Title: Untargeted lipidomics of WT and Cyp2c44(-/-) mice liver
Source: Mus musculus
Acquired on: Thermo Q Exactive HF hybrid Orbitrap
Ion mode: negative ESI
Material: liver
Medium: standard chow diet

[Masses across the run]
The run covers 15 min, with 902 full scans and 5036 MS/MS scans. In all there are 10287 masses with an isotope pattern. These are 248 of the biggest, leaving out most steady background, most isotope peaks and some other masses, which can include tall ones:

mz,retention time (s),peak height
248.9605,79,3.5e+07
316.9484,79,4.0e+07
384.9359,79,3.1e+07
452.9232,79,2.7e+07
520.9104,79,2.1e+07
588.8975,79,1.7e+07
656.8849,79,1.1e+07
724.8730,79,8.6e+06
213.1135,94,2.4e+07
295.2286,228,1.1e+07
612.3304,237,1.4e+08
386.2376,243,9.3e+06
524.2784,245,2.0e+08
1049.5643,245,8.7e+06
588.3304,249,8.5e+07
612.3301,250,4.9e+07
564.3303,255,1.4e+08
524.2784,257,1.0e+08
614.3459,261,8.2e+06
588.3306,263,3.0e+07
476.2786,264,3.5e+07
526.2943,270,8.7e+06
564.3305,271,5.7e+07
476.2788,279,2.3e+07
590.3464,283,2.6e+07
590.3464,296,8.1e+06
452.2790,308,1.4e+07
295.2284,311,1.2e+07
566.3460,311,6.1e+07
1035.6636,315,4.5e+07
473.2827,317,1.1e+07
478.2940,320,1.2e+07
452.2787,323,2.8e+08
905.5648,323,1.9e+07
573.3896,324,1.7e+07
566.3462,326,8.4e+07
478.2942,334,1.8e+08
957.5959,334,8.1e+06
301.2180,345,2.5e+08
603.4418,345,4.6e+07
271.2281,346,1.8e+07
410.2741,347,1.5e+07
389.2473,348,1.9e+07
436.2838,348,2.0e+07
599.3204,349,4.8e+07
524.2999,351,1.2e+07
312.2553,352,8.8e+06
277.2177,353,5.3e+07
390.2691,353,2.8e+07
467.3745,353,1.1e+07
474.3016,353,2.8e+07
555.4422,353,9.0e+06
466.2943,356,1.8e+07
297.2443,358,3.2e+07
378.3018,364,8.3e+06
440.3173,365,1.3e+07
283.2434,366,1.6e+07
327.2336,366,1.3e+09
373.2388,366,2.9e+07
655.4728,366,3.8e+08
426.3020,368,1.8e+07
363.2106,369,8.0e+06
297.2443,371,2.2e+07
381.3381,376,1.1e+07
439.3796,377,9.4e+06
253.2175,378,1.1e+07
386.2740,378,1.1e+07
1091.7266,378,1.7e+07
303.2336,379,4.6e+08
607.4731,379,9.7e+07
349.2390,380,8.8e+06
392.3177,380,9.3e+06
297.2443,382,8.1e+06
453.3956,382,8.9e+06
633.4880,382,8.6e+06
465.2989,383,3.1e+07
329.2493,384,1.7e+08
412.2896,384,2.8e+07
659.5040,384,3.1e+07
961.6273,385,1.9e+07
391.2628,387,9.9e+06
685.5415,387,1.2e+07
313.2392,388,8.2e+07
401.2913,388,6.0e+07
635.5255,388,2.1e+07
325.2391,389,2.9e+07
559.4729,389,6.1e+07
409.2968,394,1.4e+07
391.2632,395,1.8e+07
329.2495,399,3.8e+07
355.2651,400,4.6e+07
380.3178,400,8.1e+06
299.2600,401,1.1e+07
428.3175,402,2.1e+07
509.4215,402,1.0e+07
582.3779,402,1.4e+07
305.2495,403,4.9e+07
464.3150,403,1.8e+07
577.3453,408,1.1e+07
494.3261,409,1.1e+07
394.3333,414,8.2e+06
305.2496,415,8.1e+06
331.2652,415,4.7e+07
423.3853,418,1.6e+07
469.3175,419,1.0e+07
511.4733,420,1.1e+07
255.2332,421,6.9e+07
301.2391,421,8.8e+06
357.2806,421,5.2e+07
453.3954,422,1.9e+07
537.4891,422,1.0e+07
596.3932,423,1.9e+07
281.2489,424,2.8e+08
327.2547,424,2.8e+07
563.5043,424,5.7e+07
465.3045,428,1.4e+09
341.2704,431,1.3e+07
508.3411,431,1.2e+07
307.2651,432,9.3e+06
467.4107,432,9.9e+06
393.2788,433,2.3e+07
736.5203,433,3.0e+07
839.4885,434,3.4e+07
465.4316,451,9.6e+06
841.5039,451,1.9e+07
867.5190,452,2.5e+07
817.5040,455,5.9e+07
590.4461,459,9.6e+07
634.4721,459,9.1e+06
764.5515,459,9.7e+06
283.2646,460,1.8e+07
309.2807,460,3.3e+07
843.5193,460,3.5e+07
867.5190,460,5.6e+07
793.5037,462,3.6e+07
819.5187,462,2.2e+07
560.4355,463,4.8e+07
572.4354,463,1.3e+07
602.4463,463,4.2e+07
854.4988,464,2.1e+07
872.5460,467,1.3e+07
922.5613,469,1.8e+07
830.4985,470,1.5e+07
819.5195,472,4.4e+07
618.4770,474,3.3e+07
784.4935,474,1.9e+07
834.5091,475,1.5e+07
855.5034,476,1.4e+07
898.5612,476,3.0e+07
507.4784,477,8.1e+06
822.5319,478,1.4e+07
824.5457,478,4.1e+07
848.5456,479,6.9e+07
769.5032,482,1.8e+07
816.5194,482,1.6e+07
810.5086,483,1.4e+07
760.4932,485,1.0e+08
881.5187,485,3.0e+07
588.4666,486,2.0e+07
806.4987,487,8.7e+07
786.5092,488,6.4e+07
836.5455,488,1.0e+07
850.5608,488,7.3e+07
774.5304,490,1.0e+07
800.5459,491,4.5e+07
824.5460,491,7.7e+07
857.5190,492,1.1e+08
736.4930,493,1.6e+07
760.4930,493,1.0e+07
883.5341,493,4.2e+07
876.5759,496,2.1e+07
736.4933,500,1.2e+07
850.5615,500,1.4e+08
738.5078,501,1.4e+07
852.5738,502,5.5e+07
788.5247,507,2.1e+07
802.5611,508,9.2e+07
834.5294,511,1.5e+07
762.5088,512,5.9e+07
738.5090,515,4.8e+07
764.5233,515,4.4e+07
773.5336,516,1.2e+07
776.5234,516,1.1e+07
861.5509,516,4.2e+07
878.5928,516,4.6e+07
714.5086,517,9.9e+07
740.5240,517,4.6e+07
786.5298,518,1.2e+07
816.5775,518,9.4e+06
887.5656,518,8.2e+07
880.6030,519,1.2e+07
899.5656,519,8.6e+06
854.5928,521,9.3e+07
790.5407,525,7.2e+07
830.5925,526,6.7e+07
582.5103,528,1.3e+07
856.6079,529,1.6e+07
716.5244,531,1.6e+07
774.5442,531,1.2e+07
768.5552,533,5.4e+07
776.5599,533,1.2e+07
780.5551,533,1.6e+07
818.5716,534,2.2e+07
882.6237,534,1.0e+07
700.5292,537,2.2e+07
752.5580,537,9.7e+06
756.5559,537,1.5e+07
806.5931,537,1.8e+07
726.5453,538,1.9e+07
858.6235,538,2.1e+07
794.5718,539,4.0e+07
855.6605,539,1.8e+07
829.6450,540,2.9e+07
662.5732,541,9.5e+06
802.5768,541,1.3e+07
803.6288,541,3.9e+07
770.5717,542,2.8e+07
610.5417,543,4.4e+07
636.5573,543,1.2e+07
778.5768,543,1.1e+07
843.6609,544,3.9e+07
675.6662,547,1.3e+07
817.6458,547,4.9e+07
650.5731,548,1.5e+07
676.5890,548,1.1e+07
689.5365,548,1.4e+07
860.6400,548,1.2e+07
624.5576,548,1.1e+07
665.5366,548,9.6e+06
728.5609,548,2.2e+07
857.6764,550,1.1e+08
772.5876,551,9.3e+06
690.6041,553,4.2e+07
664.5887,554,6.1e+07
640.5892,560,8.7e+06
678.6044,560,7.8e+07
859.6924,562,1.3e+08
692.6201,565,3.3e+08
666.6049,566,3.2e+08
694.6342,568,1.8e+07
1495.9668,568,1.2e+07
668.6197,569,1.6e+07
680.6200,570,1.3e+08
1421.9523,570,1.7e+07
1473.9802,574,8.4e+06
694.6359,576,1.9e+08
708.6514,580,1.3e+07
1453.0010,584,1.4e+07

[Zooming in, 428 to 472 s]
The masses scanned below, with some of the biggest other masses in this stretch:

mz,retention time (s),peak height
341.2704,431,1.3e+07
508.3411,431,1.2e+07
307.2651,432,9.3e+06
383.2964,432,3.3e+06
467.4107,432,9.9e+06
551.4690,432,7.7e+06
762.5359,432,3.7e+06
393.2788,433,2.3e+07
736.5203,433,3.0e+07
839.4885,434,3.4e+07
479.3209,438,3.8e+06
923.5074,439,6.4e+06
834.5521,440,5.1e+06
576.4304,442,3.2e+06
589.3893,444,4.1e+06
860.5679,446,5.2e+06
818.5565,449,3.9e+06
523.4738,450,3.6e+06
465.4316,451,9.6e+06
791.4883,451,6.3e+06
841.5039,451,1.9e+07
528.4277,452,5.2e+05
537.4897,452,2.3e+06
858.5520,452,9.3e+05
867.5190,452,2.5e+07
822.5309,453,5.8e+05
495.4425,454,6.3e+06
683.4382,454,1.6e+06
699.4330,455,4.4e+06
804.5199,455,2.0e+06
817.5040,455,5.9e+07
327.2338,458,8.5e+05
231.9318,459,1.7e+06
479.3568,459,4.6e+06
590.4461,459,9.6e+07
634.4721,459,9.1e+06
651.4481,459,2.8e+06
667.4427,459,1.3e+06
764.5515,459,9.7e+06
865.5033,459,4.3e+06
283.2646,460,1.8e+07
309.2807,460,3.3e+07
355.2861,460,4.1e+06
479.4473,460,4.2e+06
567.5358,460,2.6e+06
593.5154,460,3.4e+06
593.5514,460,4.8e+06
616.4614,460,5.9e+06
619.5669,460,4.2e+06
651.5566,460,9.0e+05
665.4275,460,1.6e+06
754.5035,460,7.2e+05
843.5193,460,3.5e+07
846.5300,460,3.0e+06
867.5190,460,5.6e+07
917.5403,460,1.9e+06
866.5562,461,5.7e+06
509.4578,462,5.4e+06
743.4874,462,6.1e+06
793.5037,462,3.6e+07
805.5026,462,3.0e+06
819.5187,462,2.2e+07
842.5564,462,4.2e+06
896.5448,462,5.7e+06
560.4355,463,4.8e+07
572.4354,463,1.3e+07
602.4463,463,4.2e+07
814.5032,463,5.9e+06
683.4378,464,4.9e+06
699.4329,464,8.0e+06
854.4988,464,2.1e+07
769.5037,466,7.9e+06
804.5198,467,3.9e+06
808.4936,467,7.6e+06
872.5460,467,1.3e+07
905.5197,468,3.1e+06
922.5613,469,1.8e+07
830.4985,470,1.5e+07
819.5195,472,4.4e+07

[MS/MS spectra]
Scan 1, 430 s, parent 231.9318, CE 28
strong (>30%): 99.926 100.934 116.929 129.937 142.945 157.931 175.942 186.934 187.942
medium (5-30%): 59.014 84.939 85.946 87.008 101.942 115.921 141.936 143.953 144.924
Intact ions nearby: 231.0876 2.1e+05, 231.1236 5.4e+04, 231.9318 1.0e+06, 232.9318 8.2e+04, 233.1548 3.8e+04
Reads as inorganic or metal-containing ion. Confidence 0.80.

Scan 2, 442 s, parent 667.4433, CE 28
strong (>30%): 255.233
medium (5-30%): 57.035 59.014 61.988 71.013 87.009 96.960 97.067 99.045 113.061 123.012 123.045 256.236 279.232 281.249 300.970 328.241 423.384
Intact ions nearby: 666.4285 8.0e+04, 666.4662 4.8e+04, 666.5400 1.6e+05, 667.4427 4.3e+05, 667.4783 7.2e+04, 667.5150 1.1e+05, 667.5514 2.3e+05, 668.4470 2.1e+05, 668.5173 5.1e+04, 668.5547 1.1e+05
Fragments with one fitting formula: 123.045 C7H7O2-, 113.061 C6H9O2-, 99.045 C5H7O2-, 97.067 C6H9O-, 87.009 C3H3O3-, 59.014 C2H3O2-, 57.035 C3H5O-. No formula scored well. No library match. The spectrum may be mixed.

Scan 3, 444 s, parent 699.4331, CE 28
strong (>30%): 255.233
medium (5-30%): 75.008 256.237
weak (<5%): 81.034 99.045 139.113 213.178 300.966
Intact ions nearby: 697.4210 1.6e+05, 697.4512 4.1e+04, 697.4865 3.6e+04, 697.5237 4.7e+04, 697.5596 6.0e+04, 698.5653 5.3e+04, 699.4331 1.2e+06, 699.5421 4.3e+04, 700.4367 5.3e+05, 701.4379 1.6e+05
Tentative composition C37H63O12-. Confidence 0.51.
Fragment ions: 75.008 = C2H3O3-; 255.233 = C16H31O2-

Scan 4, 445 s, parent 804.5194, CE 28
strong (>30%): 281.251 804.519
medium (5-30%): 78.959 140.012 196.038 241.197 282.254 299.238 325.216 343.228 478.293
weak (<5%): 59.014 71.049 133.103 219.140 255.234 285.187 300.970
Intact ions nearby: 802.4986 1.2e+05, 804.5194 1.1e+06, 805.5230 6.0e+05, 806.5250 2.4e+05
Composition C45H75NO9P-; not identified further.

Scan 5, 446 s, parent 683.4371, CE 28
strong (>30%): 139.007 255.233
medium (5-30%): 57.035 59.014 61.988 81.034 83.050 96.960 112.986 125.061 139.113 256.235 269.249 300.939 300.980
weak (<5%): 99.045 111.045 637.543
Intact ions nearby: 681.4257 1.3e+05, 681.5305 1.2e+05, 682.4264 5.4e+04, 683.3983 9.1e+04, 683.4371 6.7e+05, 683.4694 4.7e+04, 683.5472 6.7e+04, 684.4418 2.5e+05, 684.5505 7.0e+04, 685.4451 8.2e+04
Fragments with one fitting formula: 139.113 C9H15O-, 125.061 C7H9O2-, 83.050 C5H7O-, 59.014 C2H3O2-, 57.035 C3H5O-. No formula scored well. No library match.

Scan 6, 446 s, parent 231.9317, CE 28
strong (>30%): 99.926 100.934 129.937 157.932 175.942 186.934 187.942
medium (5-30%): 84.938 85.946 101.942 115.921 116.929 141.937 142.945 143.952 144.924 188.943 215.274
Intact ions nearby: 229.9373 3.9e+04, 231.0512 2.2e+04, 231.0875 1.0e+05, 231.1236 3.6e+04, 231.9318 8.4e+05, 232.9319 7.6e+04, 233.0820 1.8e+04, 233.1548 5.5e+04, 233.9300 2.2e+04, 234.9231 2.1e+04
Reads as inorganic or metal-containing ion. Confidence 0.80.

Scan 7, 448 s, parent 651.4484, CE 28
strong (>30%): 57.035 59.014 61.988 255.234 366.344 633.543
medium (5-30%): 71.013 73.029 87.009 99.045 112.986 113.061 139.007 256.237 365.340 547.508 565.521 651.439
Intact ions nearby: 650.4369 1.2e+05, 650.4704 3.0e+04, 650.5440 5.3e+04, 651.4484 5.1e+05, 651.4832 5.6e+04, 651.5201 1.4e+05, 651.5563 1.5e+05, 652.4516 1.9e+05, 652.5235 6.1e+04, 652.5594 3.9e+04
Fragments with one fitting formula: 113.061 C6H9O2-, 99.045 C5H7O2-, 87.009 C3H3O3-, 59.014 C2H3O2-, 57.035 C3H5O-. No formula scored well. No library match.

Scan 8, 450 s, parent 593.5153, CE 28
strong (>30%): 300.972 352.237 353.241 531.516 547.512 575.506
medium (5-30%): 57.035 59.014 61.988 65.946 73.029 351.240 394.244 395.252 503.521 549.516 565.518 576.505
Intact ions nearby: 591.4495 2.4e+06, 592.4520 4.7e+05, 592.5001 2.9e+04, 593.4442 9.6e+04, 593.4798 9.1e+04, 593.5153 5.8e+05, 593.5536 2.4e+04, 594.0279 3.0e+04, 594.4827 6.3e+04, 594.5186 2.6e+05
Tentative composition C37H69O5-. Confidence 0.76.
Fragment ions: 57.035 = C3H5O-; 59.014 = C2H3O2-; 73.029 = C3H5O2-; 503.521 = C35H67O-; 531.516 = C36H67O2-; 547.512 = C36H67O3-; 575.506 = C37H67O4-

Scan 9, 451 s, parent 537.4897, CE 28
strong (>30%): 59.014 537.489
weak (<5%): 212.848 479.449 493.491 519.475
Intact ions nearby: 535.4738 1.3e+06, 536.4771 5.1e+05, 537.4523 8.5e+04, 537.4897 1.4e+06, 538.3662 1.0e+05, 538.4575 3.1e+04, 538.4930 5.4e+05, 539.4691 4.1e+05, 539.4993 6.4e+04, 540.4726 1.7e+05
Likely formula C34H66O4 ([M-H]-, ion C34H65O4-). Confidence 0.78.
Candidates for C34H66O4 [M-H]-, with the chance of each: 6% 2,2-bis(12-methyltridecyl)hexanedioic acid, CC(C)CCCCCCCCCCCC(CCCCCCCCCCCC(C)C)(CCCC(=O)O)C(=O)O; 5% 2,2-bis(11-methyldodecyl)octanedioic acid, CC(C)CCCCCCCCCCC(CCCCCCCCCCC(C)C)(CCCCCC(=O)O)C(=O)O; 89% not listed
Fragment ions: 59.014 = C2H3O2-; 479.449 = C31H59O3-; 537.489 = C34H65O4- (precursor)

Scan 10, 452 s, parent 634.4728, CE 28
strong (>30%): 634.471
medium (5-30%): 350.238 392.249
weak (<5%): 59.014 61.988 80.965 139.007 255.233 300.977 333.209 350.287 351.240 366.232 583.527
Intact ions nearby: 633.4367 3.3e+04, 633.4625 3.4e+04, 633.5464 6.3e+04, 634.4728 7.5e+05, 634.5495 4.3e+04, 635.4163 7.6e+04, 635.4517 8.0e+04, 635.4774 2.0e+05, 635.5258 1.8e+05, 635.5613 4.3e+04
Formula only (level 4): ion C34H68NO7S-; adduct uncertain.
Fragment ions: 59.014 = C2H3O2-; 255.233 = C16H31O2-; 350.238 = C17H36NO4S-; 366.232 = C17H36NO5S-; 392.249 = C19H38NO5S-; 634.471 = C34H68NO7S- (precursor)

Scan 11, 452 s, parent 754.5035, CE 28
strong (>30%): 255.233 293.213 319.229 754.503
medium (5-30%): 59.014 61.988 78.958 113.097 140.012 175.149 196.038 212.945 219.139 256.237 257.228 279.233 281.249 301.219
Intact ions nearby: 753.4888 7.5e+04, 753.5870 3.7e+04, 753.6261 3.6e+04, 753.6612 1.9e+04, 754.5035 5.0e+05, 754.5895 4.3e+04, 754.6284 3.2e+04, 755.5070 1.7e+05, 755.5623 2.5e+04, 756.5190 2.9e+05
Composition C41H73NO9P-; not identified further. Confidence 1.00. Class: Glycerophospholipids.
Fragment ions: 59.014 = C2H3O2-; 78.958 = O3P-; 113.097 = C7H13O-; 140.012 = C2H7NO4P-; 175.149 = C13H19-; 196.038 = C5H11NO5P-; 212.945 = C3H2O9P-; 219.139 = C14H19O2-; 255.233 = C16H31O2-; 257.228 = C19H29-; 279.233 = C18H31O2-; 281.249 = C18H33O2-; 293.213 = C18H29O3-; 301.219 = C20H29O2-; 319.229 = C20H31O3-; 754.503 = C41H73NO9P- (precursor)

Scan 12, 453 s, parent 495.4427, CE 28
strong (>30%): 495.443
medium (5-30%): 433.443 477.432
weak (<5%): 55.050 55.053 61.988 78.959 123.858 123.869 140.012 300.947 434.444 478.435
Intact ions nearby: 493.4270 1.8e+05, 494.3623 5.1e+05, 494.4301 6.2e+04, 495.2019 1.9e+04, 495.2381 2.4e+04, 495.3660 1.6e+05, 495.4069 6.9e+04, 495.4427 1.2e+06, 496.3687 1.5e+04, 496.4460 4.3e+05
Likely formula C31H60O4 ([M-H]-, ion C31H59O4-). Confidence 0.99. Class: Fatty Acyls.
Fragment ions: 433.443 = C30H57O-; 477.432 = C31H57O3-; 495.443 = C31H59O4- (precursor)

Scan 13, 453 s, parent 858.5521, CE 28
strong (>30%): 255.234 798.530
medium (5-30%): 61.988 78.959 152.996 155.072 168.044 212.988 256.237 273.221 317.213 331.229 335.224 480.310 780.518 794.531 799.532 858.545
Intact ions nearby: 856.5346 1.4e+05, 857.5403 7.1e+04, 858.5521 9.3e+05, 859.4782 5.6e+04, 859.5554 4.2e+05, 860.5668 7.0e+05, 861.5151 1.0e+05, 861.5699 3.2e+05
Tentative composition C45H81NO12P-. Confidence 0.81. Class: Glycerophospholipids.
Fragment ions: 78.959 = O3P-; 152.996 = C3H6O5P-; 155.072 = C8H11O3-; 168.044 = C4H11NO4P-; 255.234 = C16H31O2-; 317.213 = C20H29O3-; 331.229 = C21H31O3-; 335.224 = C20H31O4-; 480.310 = C23H47NO7P-; 780.518 = C43H75NO9P-; 798.530 = C43H77NO10P-; 858.545 = C45H81NO12P- (precursor)

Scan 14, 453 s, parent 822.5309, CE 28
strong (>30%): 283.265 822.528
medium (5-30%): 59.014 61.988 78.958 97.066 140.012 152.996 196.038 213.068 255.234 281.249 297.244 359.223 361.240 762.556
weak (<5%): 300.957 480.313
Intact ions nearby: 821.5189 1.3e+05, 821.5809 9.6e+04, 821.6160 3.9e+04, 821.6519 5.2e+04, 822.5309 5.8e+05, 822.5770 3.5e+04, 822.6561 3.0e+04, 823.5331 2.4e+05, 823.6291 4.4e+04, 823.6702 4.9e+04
Composition C45H77NO10P-; not identified further. Confidence 0.94. Class: Glycerophospholipids.
Fragment ions: 59.014 = C2H3O2-; 78.958 = O3P-; 97.066 = C6H9O-; 140.012 = C2H7NO4P-; 152.996 = C3H6O5P-; 196.038 = C5H11NO5P-; 255.234 = C16H31O2-; 281.249 = C18H33O2-; 283.265 = C18H35O2-; 297.244 = C18H33O3-; 359.223 = C22H31O4-; 361.240 = C22H33O4-; 480.313 = C30H42NO4-; 822.528 = C45H77NO10P- (precursor)

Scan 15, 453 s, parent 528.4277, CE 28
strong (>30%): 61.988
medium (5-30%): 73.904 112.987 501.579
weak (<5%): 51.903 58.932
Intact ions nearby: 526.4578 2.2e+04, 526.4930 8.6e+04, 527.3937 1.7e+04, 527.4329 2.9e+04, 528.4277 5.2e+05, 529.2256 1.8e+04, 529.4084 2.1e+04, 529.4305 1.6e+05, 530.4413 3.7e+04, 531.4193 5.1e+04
Tentative composition C30H58NO6-. Confidence 0.51.

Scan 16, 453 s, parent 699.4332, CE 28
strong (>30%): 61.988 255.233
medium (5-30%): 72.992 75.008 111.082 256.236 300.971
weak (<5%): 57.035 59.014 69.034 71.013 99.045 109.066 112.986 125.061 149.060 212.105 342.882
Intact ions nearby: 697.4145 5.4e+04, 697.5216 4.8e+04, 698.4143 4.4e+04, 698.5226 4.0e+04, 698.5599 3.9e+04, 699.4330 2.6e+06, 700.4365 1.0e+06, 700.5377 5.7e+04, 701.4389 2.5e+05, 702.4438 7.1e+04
Fragments with one fitting formula: 111.082 C7H11O-, 75.008 C2H3O3-. No formula scored well. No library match.

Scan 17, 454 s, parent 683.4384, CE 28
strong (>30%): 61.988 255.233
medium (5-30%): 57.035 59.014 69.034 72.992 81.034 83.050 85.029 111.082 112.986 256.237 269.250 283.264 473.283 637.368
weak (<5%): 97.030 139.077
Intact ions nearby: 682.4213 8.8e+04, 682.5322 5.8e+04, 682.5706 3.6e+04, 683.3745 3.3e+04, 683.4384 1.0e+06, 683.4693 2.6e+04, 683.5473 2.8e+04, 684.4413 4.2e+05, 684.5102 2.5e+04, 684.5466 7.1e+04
Fragments with one fitting formula: 111.082 C7H11O-, 85.029 C4H5O2-, 59.014 C2H3O2-, 57.035 C3H5O-. No formula scored well. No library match.

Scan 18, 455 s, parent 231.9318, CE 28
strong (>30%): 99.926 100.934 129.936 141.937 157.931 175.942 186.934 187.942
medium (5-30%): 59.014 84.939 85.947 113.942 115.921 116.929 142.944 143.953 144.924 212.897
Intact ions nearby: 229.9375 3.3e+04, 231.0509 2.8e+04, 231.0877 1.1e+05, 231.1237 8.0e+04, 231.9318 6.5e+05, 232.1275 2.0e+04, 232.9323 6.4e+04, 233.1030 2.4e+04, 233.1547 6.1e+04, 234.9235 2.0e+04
Reads as inorganic or metal-containing ion. Confidence 0.80.

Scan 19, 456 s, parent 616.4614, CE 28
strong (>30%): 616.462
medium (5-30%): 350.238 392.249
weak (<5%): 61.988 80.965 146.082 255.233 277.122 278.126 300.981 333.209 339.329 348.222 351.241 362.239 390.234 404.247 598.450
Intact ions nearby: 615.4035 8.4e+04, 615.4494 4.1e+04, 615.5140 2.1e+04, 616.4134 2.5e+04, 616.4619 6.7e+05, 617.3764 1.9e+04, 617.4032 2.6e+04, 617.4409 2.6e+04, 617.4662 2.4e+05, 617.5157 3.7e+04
Tentative formulas, best first: C34H66NO6S-, score 0.40. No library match.

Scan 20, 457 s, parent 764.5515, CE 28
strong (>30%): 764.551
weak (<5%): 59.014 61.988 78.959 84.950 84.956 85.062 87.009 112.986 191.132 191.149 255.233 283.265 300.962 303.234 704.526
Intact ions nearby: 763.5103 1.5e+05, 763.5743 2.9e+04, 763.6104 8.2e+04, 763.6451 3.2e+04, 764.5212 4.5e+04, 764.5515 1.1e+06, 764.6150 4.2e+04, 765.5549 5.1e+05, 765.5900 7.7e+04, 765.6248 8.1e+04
Fragments with one fitting formula: 87.009 C3H3O3-, 59.014 C2H3O2-. No formula scored well. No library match.

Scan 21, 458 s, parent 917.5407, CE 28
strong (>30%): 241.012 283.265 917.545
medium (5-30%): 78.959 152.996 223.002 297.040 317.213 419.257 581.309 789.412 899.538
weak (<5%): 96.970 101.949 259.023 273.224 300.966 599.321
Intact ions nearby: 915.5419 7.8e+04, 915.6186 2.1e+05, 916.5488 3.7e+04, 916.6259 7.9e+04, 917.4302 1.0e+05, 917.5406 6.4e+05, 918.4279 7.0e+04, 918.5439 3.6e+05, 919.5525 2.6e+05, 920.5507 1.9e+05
Composition C47H82O15P-; not identified further. Confidence 0.97. Class: Glycerophospholipids.
Fragment ions: 78.959 = O3P-; 96.970 = H2O4P-; 152.996 = C3H6O5P-; 223.002 = C6H8O7P-; 241.012 = C6H10O8P-; 259.023 = C6H12O9P-; 283.265 = C18H35O2-; 297.040 = C9H14O9P-; 317.213 = C20H29O3-; 419.257 = C21H40O6P-; 581.309 = C27H50O11P-; 599.321 = C27H52O12P-; 917.545 = C47H82O15P- (precursor)

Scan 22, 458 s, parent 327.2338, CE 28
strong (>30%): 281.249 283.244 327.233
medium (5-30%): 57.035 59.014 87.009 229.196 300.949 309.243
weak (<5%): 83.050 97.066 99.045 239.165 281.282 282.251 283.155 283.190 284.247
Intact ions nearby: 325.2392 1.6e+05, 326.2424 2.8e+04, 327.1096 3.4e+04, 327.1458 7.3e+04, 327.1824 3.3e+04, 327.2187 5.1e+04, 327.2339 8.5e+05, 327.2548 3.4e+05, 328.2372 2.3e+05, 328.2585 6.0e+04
Composition C22H31O2-; not identified further. Confidence 0.99. Class: Fatty Acyls. Possibly formed in the source.
Fragment ions: 57.035 = C3H5O-; 59.014 = C2H3O2-; 83.050 = C5H7O-; 97.066 = C6H9O-; 99.045 = C5H7O2-; 229.196 = C17H25-; 283.244 = C21H31-; 327.233 = C22H31O2- (precursor)

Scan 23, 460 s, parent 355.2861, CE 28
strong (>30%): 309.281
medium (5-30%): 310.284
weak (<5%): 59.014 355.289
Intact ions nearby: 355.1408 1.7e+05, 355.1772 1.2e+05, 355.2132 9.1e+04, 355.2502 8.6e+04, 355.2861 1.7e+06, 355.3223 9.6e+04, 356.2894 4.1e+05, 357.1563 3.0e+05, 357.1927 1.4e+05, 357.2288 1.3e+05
Composition C21H39O4-; not identified further. Confidence 1.00.
Fragment ions: 309.281 = C20H37O2-; 355.289 = C21H39O4- (precursor)

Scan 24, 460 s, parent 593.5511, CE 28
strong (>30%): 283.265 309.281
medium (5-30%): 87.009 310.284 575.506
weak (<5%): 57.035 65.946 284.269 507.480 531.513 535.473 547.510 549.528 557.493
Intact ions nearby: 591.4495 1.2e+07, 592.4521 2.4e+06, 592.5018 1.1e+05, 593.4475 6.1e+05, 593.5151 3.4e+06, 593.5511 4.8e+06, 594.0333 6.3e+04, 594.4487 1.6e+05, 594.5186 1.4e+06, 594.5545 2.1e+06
Composition C38H73O4-; not identified further. Confidence 0.94. Class: Fatty Acyls.
Fragment ions: 87.009 = C3H3O3-; 283.265 = C18H35O2-; 309.281 = C20H37O2-; 507.480 = C33H63O3-; 547.510 = C36H67O3-

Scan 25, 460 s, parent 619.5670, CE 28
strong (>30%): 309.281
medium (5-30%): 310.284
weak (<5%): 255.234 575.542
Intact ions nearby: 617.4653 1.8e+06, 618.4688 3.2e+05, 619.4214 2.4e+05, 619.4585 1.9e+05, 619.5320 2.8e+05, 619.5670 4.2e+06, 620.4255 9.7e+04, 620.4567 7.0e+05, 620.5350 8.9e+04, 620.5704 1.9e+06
Composition C40H75O4-; not identified further. Confidence 0.95. Class: Fatty Acyls.
Fragment ions: 309.281 = C20H37O2-

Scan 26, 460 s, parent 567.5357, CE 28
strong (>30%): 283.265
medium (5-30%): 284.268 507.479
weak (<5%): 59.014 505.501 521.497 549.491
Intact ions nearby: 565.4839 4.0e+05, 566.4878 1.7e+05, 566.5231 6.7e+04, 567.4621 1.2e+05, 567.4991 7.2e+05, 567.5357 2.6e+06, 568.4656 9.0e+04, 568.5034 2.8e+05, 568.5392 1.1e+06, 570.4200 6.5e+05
Composition C36H71O4-; not identified further. Confidence 0.99.
Fragment ions: 59.014 = C2H3O2-; 283.265 = C18H35O2-; 507.479 = C33H63O3-

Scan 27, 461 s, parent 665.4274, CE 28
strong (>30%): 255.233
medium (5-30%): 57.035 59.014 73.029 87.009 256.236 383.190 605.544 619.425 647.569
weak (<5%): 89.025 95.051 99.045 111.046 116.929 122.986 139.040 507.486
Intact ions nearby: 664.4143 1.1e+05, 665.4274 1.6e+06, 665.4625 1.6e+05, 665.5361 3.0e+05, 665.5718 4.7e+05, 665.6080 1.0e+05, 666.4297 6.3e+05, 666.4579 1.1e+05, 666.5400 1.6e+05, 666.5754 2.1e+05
Composition C37H61O10-; not identified further. Confidence 0.95.
Fragment ions: 57.035 = C3H5O-; 59.014 = C2H3O2-; 73.029 = C3H5O2-; 87.009 = C3H3O3-; 139.040 = C7H7O3-; 255.233 = C16H31O2-; 619.425 = C36H59O8-

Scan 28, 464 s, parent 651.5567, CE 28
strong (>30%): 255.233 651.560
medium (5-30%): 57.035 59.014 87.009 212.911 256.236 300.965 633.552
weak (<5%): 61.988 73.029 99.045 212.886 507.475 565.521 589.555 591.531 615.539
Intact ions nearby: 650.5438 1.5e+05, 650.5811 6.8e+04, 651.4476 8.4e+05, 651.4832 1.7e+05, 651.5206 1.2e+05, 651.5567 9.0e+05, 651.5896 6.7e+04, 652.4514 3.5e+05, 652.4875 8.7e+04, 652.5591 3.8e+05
Tentative composition C40H75O6-. Confidence 0.80. The spectrum may be mixed.
Fragment ions: 57.035 = C3H5O-; 59.014 = C2H3O2-; 73.029 = C3H5O2-; 87.009 = C3H3O3-; 99.045 = C5H7O2-; 255.233 = C16H31O2-; 565.521 = C36H69O4-; 589.555 = C39H73O3-; 615.539 = C40H71O4-; 651.560 = C40H75O6- (precursor)

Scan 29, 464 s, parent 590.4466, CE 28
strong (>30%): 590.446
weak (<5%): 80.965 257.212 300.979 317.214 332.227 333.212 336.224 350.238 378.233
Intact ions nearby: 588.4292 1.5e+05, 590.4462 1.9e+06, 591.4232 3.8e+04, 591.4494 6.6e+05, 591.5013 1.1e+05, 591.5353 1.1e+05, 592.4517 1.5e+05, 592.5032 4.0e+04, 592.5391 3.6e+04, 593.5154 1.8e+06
Composition C32H64NO6S-; not identified further. Confidence 0.99. Class: Fatty Acyls.
Fragment ions: 80.965 = HO3S-; 257.212 = C15H29O3-; 317.214 = C20H29O3-; 332.227 = C17H34NO3S-; 333.212 = C17H33O4S-; 350.238 = C17H36NO4S-; 378.233 = C18H36NO5S-; 590.446 = C32H64NO6S- (precursor)

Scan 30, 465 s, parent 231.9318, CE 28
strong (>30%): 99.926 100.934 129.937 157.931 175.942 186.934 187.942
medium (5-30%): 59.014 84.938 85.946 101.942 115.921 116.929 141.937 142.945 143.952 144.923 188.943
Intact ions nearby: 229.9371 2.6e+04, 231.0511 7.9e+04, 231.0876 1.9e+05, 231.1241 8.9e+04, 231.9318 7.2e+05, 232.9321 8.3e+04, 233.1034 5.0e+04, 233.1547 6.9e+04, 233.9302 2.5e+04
Reads as inorganic or metal-containing ion. Confidence 0.80.

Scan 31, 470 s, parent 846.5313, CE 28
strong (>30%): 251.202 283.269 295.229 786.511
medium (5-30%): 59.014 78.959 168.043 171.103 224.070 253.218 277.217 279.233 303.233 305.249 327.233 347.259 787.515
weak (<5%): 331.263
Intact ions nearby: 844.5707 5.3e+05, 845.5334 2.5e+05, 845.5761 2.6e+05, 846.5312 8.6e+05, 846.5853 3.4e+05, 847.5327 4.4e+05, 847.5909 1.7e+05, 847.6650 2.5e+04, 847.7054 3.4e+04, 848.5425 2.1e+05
phosphatidylcholine; PC 16:2_22:6; C46H76NO8P; [M+HCOO]-.
Fragment ions: 59.014 = C2H3O2-; 78.959 = O3P-; 168.043 = C4H11NO4P-; 171.103 = C9H15O3-; 224.070 = C7H15NO5P-; 251.202 = C16H27O2-; 253.218 = C16H29O2-; 277.217 = C18H29O2-; 279.233 = C18H31O2-; 295.229 = C18H31O3-; 303.233 = C20H31O2-; 305.249 = C20H33O2-; 327.233 = C22H31O2-; 347.259 = C22H35O3-; 786.511 = C45H73NO8P-

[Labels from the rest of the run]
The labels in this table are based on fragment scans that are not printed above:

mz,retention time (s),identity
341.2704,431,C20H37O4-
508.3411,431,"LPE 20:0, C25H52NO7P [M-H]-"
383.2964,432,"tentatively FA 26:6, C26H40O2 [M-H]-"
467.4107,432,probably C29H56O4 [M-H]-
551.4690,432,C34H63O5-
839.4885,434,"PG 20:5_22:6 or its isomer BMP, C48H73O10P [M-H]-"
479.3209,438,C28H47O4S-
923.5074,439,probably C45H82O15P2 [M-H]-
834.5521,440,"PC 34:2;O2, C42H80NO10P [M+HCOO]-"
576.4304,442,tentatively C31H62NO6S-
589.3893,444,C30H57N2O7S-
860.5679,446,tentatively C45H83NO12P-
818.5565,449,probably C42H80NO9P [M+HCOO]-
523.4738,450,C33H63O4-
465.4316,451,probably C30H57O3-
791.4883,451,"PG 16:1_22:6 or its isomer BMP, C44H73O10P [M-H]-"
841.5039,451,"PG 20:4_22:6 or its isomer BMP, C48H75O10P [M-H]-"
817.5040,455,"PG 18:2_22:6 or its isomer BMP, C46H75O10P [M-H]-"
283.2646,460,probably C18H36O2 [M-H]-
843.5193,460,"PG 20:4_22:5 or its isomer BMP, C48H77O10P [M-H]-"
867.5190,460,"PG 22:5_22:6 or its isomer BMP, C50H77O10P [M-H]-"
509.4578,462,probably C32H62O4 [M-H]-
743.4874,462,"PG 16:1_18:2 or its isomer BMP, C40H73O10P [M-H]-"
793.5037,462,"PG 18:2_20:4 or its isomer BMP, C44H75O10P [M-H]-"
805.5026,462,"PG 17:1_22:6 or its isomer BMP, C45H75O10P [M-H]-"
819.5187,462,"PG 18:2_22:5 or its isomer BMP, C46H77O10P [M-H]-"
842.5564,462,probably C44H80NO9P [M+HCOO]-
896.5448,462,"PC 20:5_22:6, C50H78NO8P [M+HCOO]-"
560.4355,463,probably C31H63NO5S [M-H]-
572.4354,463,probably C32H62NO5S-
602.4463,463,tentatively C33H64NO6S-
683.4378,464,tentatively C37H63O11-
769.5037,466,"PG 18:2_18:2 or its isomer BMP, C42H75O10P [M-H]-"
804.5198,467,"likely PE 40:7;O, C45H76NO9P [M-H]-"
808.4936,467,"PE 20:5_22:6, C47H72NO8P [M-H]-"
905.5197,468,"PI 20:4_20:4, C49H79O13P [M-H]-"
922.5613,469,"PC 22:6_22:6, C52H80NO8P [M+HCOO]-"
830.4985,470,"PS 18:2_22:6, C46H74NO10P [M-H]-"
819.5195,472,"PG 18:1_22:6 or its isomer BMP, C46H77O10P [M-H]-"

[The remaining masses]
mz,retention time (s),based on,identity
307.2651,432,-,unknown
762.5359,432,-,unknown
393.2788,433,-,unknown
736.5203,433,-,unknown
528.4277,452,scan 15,tentatively C30H58NO6-
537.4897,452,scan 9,probably C34H66O4 [M-H]-
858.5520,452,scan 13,tentatively C45H81NO12P-
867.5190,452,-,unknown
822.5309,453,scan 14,C45H77NO10P-
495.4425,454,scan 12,probably C31H60O4 [M-H]-
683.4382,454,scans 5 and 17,unknown
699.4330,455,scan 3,tentatively C37H63O12-
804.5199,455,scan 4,probably C45H75NO9P-
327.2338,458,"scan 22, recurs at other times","C22H31O2- (perhaps background, or a peak's tail)"
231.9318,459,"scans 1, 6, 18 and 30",probably an inorganic or metal-containing ion
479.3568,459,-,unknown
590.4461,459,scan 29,C32H64NO6S-
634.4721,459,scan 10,C34H68NO7S-
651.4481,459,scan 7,unknown
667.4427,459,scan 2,unknown
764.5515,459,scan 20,unknown
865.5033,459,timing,probably [M+Na-2H]- of the molecule that gives 843.5193 (PG 20:4_22:5 or its isomer BMP)
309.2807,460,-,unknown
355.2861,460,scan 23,C21H39O4-
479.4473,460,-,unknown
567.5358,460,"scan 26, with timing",probably [2M-H]- of the molecule that gives 283.2646 (C18H36O2)
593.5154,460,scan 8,tentatively C37H69O5-
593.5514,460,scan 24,C38H73O4-
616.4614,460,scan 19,unknown
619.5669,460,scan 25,C40H75O4-
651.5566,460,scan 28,tentatively C40H75O6- (the spectrum may be mixed)
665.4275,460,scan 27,C37H61O10-
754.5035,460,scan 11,C41H73NO9P-
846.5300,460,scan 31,"PC 16:2_22:6, C46H76NO8P [M+HCOO]-"
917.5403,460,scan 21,C47H82O15P-
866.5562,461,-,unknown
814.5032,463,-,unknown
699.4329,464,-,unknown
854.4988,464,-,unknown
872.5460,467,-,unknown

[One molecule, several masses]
- At 460 s, 2 masses probably come from one molecule, PG 20:4_22:5 or its isomer BMP (C48H77O10P): 843.5193 [M-H]- and 865.5033 [M+Na-2H]-.
- At 460 s, 2 masses probably come from one molecule, C18H36O2: 283.2646 [M-H]- and 567.5358 [2M-H]-.